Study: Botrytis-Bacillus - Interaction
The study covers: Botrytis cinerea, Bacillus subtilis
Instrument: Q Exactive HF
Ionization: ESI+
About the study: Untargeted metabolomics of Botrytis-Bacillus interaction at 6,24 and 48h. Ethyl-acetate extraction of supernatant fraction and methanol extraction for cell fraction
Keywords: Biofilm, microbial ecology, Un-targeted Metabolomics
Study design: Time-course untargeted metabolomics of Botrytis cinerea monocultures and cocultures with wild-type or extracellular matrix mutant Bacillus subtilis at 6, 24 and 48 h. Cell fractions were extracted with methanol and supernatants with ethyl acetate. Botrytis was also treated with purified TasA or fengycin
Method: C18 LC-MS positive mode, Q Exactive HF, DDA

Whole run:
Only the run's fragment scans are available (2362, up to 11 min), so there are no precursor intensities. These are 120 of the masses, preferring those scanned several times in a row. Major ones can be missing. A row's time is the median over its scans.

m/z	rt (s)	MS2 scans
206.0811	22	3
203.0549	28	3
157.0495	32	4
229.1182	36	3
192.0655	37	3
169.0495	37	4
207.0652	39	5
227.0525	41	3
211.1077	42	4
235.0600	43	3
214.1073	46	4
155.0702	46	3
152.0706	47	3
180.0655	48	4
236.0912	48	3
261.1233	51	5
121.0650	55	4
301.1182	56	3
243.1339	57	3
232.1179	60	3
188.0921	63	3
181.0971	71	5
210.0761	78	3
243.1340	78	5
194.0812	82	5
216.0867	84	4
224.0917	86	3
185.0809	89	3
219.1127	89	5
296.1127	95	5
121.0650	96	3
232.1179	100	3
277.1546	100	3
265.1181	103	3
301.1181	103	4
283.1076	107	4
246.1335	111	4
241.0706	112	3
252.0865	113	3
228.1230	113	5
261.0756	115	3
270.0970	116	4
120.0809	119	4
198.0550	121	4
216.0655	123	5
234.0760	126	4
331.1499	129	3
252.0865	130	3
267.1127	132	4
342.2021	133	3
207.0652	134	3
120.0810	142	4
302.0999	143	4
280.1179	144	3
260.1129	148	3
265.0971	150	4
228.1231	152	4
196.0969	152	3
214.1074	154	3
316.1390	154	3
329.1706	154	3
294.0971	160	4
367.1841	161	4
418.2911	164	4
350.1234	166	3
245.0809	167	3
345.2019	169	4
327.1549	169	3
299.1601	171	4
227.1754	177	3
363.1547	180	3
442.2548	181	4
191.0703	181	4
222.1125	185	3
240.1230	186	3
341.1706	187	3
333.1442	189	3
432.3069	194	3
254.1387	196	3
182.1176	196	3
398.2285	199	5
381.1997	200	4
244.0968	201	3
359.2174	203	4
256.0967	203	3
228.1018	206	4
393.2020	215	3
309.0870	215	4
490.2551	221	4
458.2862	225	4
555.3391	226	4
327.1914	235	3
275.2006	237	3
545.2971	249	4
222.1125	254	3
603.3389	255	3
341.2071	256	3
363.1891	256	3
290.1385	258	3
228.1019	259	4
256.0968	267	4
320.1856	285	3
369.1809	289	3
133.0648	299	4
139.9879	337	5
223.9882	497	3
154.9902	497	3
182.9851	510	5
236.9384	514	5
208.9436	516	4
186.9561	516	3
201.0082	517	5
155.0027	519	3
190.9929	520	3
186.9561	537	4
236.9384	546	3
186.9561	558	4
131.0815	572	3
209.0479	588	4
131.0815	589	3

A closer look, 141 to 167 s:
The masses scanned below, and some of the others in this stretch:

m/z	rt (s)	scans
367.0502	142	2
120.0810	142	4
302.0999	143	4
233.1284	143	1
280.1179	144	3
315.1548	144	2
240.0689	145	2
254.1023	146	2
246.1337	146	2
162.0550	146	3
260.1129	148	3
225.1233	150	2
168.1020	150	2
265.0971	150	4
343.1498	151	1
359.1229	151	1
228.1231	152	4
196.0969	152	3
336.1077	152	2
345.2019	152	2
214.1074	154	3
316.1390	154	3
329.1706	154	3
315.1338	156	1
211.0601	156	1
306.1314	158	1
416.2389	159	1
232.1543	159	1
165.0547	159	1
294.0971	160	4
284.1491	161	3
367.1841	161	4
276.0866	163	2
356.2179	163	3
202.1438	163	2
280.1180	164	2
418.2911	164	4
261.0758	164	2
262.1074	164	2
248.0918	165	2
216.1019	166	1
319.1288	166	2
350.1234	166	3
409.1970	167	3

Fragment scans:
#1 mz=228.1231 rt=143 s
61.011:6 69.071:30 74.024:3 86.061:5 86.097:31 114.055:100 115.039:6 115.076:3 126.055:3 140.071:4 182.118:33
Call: Composition C11H18NO4+; not identified further. Confidence 1.00. Class: Carboxylic acids and derivatives.
Peak formulas, by exact mass: 182.118 = C10H16NO2+ (loss of CH2O2); 115.039 = C5H7O3+; 114.055 = C5H8NO2+; 86.097 = C5H12N+; 86.061 = C4H8NO+; 69.071 = C5H9+

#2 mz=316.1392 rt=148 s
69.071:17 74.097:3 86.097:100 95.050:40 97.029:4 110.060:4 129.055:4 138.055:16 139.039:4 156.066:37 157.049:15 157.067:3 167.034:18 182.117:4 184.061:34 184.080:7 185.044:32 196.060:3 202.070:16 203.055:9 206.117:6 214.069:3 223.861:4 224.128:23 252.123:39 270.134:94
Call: Ion C14H22NO7+, likely [M+H]+ of C14H21NO7; structure open. Confidence 0.93.
Peak formulas, by exact mass: 270.134 = C13H20NO5+ (loss of CH2O2); 252.123 = C13H18NO4+ (loss of CH2O2 + H2O); 224.128 = C12H18NO3+ (loss of C2H4O4); 203.055 = C8H11O6+; 185.044 = C8H9O5+; 184.061 = C8H10NO4+; 167.034 = C8H7O4+; 157.049 = C7H9O4+; 156.066 = C7H10NO3+; 138.055 = C7H8NO2+; 95.050 = C6H7O+; 86.097 = C5H12N+; 69.071 = C5H9+

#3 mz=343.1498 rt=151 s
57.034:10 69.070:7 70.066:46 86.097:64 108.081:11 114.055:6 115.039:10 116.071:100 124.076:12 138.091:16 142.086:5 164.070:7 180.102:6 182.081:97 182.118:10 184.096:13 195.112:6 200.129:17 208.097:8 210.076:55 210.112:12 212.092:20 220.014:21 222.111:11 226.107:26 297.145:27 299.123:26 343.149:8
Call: Ion C15H23N2O7+, likely [M+H]+ of C15H22N2O7; structure open. Confidence 0.85.
Peak formulas, by exact mass: 343.149 = precursor; 297.145 = C14H21N2O5+ (loss of CH2O2); 226.107 = C11H16NO4+; 212.092 = C10H14NO4+; 210.076 = C10H12NO4+; 208.097 = C11H14NO3+; 200.129 = C10H18NO3+; 182.118 = C10H16NO2+; 182.081 = C9H12NO3+; 180.102 = C10H14NO2+; 142.086 = C7H12NO2+; 138.091 = C8H12NO+; 124.076 = C7H10NO+; 116.071 = C5H10NO2+; 115.039 = C5H7O3+; 114.055 = C5H8NO2+; 108.081 = C7H10N+; 86.097 = C5H12N+; 70.066 = C4H8N+; 69.070 = C5H9+; 57.034 = C3H5O+

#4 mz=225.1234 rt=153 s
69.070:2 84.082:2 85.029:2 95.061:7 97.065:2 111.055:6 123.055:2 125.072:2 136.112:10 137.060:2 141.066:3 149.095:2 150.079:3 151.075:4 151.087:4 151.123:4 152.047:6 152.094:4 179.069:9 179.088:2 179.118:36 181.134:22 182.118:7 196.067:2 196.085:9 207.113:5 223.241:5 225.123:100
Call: Ion C11H17N2O3+, likely [M+H]+ of C11H16N2O3; structure open. Confidence 0.75.
Peak formulas, by exact mass: 225.123 = precursor; 207.113 = C11H15N2O2+ (loss of H2O); 196.085 = C9H12N2O3+•; 182.118 = C10H16NO2+ (loss of HNCO); 181.134 = C10H17N2O+ (loss of CO2); 179.118 = C10H15N2O+ (loss of CH2O2); 152.094 = C8H12N2O+•; 152.047 = C8H8O3+•; 151.123 = C9H15N2+ (loss of C2H2O3); 151.087 = C8H11N2O+ (loss of C3H6O2); 151.075 = C9H11O2+ (loss of C2H6N2O); 141.066 = C6H9N2O2+ (loss of C5H8O); 137.060 = C8H9O2+ (loss of C3H8N2O); 136.112 = C9H14N+ (loss of C2H3NO3); 125.072 = C6H9N2O+; 123.055 = C6H7N2O+; 111.055 = C5H7N2O+; 95.061 = C5H7N2+; 85.029 = C4H5O2+; 84.082 = C5H10N+; 69.070 = C5H9+

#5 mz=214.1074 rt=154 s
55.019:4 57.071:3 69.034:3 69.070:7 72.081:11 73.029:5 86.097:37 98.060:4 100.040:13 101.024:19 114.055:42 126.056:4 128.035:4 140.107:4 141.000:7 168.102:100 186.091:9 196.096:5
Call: Composition C10H16NO4+; not identified further. Confidence 1.00.
Peak formulas, by exact mass: 168.102 = C9H14NO2+ (loss of CH2O2); 140.107 = C8H14NO+ (loss of C2H2O3); 126.056 = C6H8NO2+ (loss of C4H8O2); 114.055 = C5H8NO2+; 101.024 = C4H5O3+; 100.040 = C4H6NO2+; 98.060 = C5H8NO+; 86.097 = C5H12N+; 73.029 = C3H5O2+; 72.081 = C4H10N+; 69.070 = C5H9+

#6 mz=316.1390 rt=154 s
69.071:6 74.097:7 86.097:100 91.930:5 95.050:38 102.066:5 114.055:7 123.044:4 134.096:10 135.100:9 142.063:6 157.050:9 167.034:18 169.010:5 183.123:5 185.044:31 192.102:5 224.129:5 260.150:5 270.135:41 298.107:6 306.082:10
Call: Ion C14H22NO7+, likely [M+H]+ of C14H21NO7; structure open. Confidence 0.95.
Peak formulas, by exact mass: 270.135 = C13H20NO5+ (loss of CH2O2); 260.150 = C12H22NO5+ (loss of C2O2); 224.129 = C12H18NO3+ (loss of C2H4O4); 192.102 = C11H14NO2+; 185.044 = C8H9O5+; 167.034 = C8H7O4+; 157.050 = C7H9O4+; 134.096 = C9H12N+; 123.044 = C7H7O2+; 114.055 = C5H8NO2+; 95.050 = C6H7O+; 86.097 = C5H12N+; 74.097 = C4H12N+; 69.071 = C5H9+

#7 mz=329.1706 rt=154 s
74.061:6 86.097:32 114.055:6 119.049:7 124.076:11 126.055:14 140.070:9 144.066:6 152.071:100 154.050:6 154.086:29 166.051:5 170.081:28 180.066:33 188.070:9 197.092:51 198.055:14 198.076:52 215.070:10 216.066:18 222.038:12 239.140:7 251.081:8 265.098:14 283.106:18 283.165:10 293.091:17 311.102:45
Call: Ion C15H25N2O6+, likely [M+H]+ of C15H24N2O6; structure open. Confidence 0.88.
Peak formulas, by exact mass: 283.106 = C13H17NO6+•; 239.140 = C12H19N2O3+ (loss of C3H6O3); 216.066 = C12H10NO3+; 215.070 = C13H11O3+; 198.076 = C9H12NO4+; 198.055 = C12H8NO2+; 197.092 = C9H13N2O3+; 180.066 = C9H10NO3+; 170.081 = C8H12NO3+; 166.051 = C8H8NO3+; 154.086 = C8H12NO2+; 154.050 = C7H8NO3+; 152.071 = C8H10NO2+; 144.066 = C6H10NO3+; 140.070 = C7H10NO2+; 126.055 = C6H8NO2+; 124.076 = C7H10NO+; 119.049 = C8H7O+; 114.055 = C5H8NO2+; 86.097 = C5H12N+; 74.061 = C3H8NO+

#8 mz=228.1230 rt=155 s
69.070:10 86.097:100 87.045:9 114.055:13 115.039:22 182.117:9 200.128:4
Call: Composition C11H18NO4+; not identified further. Confidence 1.00.
Peak formulas, by exact mass: 182.117 = C10H16NO2+ (loss of CH2O2); 115.039 = C5H7O3+; 114.055 = C5H8NO2+; 87.045 = C4H7O2+; 86.097 = C5H12N+; 69.070 = C5H9+

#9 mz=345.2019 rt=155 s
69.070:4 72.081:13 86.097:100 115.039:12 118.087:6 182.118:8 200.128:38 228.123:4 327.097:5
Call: Ion C16H29N2O6+, likely [M+H]+ of C16H28N2O6; structure open. Confidence 0.97.
Peak formulas, by exact mass: 200.128 = C10H18NO3+; 182.118 = C10H16NO2+; 118.087 = C5H12NO2+; 115.039 = C5H7O3+; 86.097 = C5H12N+; 72.081 = C4H10N+

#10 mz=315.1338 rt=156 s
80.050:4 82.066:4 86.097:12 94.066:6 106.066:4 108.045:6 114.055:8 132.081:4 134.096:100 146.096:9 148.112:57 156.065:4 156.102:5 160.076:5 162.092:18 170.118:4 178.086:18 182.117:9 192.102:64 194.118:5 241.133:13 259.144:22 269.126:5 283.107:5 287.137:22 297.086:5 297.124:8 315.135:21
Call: Best ion formula, uncertain: C17H19N2O4+. Confidence 0.65.
Peak formulas, by exact mass: 315.135 = precursor; 297.124 = C17H17N2O3+ (loss of H2O); 241.133 = C15H17N2O+ (loss of C2H2O3); 194.118 = C11H16NO2+; 192.102 = C11H14NO2+; 178.086 = C10H12NO2+; 162.092 = C10H12NO+; 160.076 = C10H10NO+; 156.102 = C8H14NO2+; 156.065 = C7H10NO3+; 148.112 = C10H14N+; 146.096 = C10H12N+; 134.096 = C9H12N+; 114.055 = C5H8NO2+; 108.045 = C6H6NO+; 94.066 = C6H8N+; 86.097 = C5H12N+; 82.066 = C5H8N+; 80.050 = C5H6N+

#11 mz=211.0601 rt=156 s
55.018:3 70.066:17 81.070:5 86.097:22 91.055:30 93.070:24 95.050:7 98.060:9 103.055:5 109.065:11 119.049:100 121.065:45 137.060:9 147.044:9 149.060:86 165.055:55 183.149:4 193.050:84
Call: C10H11O5+ fits the precursor's mass; [M+H]+ of C10H10O5. Structure not assigned.
Peak formulas, by exact mass: 193.050 = C10H9O4+ (loss of H2O); 165.055 = C9H9O3+ (loss of CH2O2); 149.060 = C9H9O2+ (loss of CH2O3); 147.044 = C9H7O2+ (loss of CH2O2 + H2O); 137.060 = C8H9O2+ (loss of C2H2O3); 121.065 = C8H9O+ (loss of C2H2O4); 119.049 = C8H7O+ (loss of C2H4O4); 109.065 = C7H9O+; 103.055 = C8H7+; 95.050 = C6H7O+; 93.070 = C7H9+; 91.055 = C7H7+; 81.070 = C6H9+

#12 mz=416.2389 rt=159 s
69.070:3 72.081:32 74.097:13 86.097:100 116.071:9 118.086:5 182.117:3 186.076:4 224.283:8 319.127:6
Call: Best ion formula, uncertain: C22H31N4O4+. The selected precursor is its M+1 isotope peak. Confidence 0.66.

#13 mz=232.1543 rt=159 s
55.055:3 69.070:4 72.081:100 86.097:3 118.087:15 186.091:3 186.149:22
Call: Composition C11H22NO4+; not identified further. Confidence 1.00.
Peak formulas, by exact mass: 186.149 = C10H20NO2+ (loss of CH2O2); 118.087 = C5H12NO2+; 72.081 = C4H10N+; 69.070 = C5H9+

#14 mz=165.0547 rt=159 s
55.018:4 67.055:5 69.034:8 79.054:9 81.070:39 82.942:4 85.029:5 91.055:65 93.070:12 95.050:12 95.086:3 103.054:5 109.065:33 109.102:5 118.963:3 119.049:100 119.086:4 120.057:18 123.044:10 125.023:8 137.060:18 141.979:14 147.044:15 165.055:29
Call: Level 3: related to the [M+H]+ ion of 2-(hydroxymethyl)benzoic acid, O=C(O)c1ccccc1CO, with +C (+12.0000 Da). Ion C9H9O3+, neutral C9H8O3. The scaffold is a hypothesis.
Peak formulas, by exact mass: 165.055 = precursor; 147.044 = C9H7O2+ (loss of H2O); 137.060 = C8H9O2+ (loss of CO); 123.044 = C7H7O2+ (loss of C2H2O); 119.049 = C8H7O+ (loss of CH2O2); 109.065 = C7H9O+ (loss of C2O2); 103.054 = C8H7+ (loss of CH2O3); 95.050 = C6H7O+ (loss of C3H2O2); 93.070 = C7H9+ (loss of C2O3); 91.055 = C7H7+ (loss of C2H2O3); 85.029 = C4H5O2+ (loss of C5H4O); 81.070 = C6H9+ (loss of C3O3); 79.054 = C6H7+ (loss of C3H2O3); 69.034 = C4H5O+ (loss of C5H4O2); 67.055 = C5H7+ (loss of C4H2O3); 55.018 = C3H3O+

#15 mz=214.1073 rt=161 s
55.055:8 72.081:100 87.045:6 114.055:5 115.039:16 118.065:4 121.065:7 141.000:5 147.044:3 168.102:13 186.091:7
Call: Composition C10H16NO4+; not identified further. Confidence 1.00.
Ranked candidates for C10H17NO5 [M+H-H2O]+: 0.35 CC(C)C(NC(=O)CCCC(=O)O)C(=O)O; 0.65 not listed
Peak formulas, by exact mass: 168.102 = C9H14NO2+ (loss of CH2O2); 121.065 = C8H9O+ (loss of C2H7NO3); 118.065 = C8H8N+; 115.039 = C5H7O3+ (loss of C5H9NO); 114.055 = C5H8NO2+; 87.045 = C4H7O2+; 72.081 = C4H10N+; 55.055 = C4H7+

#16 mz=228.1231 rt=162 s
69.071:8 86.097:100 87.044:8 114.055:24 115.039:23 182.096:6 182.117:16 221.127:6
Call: Composition C11H18NO4+; not identified further. Confidence 1.00.
Ranked candidates for C11H19NO5 [M+H-H2O]+: 0.10 2-(4-carboxybutanoylamino)-3-methylpentanoic acid, CCC(C)C(NC(=O)CCCC(=O)O)C(=O)O; 0.90 not listed
Peak formulas, by exact mass: 182.117 = C10H16NO2+ (loss of CH2O2); 115.039 = C5H7O3+; 114.055 = C5H8NO2+; 87.044 = C4H7O2+; 86.097 = C5H12N+; 69.071 = C5H9+

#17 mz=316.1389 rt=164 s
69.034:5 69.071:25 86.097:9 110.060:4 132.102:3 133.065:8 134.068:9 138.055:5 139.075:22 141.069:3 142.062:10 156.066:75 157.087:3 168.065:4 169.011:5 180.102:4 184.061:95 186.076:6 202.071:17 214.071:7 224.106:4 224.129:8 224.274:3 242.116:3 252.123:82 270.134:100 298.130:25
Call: Ion C14H22NO7+, likely [M+H]+ of C14H21NO7; structure open. Confidence 0.94. Class: Carboxylic acids and derivatives.
Peak formulas, by exact mass: 298.130 = C14H20NO6+ (loss of H2O); 270.134 = C13H20NO5+ (loss of CH2O2); 252.123 = C13H18NO4+ (loss of CH2O2 + H2O); 224.129 = C12H18NO3+ (loss of C2H4O4); 202.071 = C8H12NO5+; 186.076 = C8H12NO4+; 184.061 = C8H10NO4+; 168.065 = C8H10NO3+; 156.066 = C7H10NO3+; 139.075 = C8H11O2+; 138.055 = C7H8NO2+; 133.065 = C9H9O+; 86.097 = C5H12N+; 69.071 = C5H9+; 69.034 = C4H5O+

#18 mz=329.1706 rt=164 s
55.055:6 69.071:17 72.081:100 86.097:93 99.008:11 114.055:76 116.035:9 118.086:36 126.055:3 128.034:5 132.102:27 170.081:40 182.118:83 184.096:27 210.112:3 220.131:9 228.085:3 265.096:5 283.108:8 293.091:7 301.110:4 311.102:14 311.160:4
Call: Ion C15H25N2O6+, likely [M+H]+ of C15H24N2O6; structure open. Confidence 0.96. Class: Carboxylic acids and derivatives.
Peak formulas, by exact mass: 184.096 = C9H14NO3+; 182.118 = C10H16NO2+; 170.081 = C8H12NO3+; 132.102 = C6H14NO2+; 128.034 = C5H6NO3+; 118.086 = C5H12NO2+; 116.035 = C4H6NO3+; 114.055 = C5H8NO2+; 99.008 = C4H3O3+; 86.097 = C5H12N+; 72.081 = C4H10N+; 69.071 = C5H9+; 55.055 = C4H7+

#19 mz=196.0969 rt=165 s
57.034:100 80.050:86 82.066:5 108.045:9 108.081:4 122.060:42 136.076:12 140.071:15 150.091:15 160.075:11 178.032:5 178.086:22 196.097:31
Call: Ion C10H14NO3+, likely [M+H]+ of C10H13NO3; structure open. Confidence 0.95.
Ranked candidates for C10H13NO3 [M+H]+: 0.19 3-(3-propanoylpyrrol-1-yl)propanoic acid, CCC(=O)c1ccn(CCC(=O)O)c1; 0.04 3-(4-ethyl-5-formyl-1H-pyrrol-3-yl)propanoic acid, CCc1c(CCC(=O)O)c[nH]c1C=O; 0.77 not listed
Peak formulas, by exact mass: 196.097 = precursor; 178.086 = C10H12NO2+ (loss of H2O); 160.075 = C10H10NO+ (loss of 2 H2O); 150.091 = C9H12NO+ (loss of CH2O2); 140.071 = C7H10NO2+ (loss of C3H4O); 136.076 = C8H10NO+ (loss of C2H4O2); 122.060 = C7H8NO+ (loss of C3H6O2); 108.081 = C7H10N+ (loss of C3H4O3); 108.045 = C6H6NO+ (loss of C4H8O2); 82.066 = C5H8N+; 80.050 = C5H6N+; 57.034 = C3H5O+

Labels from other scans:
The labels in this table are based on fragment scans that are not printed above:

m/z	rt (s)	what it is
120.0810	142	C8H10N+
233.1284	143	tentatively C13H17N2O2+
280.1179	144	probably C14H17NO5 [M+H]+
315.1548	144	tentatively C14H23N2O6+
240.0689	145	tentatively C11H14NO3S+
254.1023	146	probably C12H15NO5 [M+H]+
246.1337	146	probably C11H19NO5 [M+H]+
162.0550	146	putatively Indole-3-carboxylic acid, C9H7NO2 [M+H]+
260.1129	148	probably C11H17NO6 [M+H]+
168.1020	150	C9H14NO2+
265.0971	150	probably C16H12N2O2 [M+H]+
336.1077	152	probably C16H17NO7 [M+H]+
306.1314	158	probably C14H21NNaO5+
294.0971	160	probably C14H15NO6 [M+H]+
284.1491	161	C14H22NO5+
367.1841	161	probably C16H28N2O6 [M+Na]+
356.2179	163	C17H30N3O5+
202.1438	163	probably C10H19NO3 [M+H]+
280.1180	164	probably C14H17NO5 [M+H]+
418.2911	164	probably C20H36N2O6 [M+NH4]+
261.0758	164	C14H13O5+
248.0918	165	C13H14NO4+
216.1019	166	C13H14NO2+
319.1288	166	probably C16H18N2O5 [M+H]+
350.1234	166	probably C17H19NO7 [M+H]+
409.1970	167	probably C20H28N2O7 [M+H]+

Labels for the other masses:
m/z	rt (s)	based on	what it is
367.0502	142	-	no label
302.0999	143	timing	probably [M+Na]+ of the molecule that gives 280.1179 (C14H17NO5)
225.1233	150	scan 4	probably C11H16N2O3 [M+H]+
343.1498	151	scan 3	probably C15H22N2O7 [M+H]+
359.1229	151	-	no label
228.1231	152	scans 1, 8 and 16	C11H18NO4+
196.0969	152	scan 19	probably C10H13NO3 [M+H]+
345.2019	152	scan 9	probably C16H28N2O6 [M+H]+
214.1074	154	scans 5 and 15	C10H16NO4+
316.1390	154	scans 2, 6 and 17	probably C14H21NO7 [M+H]+
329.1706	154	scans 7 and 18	probably C15H24N2O6 [M+H]+
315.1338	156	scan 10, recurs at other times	tentatively C17H19N2O4+ (perhaps background, or a peak's tail)
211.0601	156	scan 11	probably C10H10O5 [M+H]+
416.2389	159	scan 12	perhaps an isotope peak of C22H31N4O4+
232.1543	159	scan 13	C11H22NO4+
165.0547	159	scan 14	probably C9H8O3 [M+H]+
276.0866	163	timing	probably [M+H-H2O]+ of the molecule that gives 294.0971 (C14H15NO6)
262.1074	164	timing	probably [M+H-H2O]+ of the molecule that gives 280.1180 (C14H17NO5)

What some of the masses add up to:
- At 144 s, 2 masses probably come from one molecule, C14H17NO5: 280.1179 [M+H]+ and 302.0999 [M+Na]+.
- At 160 s, 2 masses probably come from one molecule, C14H15NO6: 294.0971 [M+H]+ and 276.0866 [M+H-H2O]+.
- At 164 s, 2 masses probably come from one molecule, C14H17NO5: 280.1180 [M+H]+ and 262.1074 [M+H-H2O]+.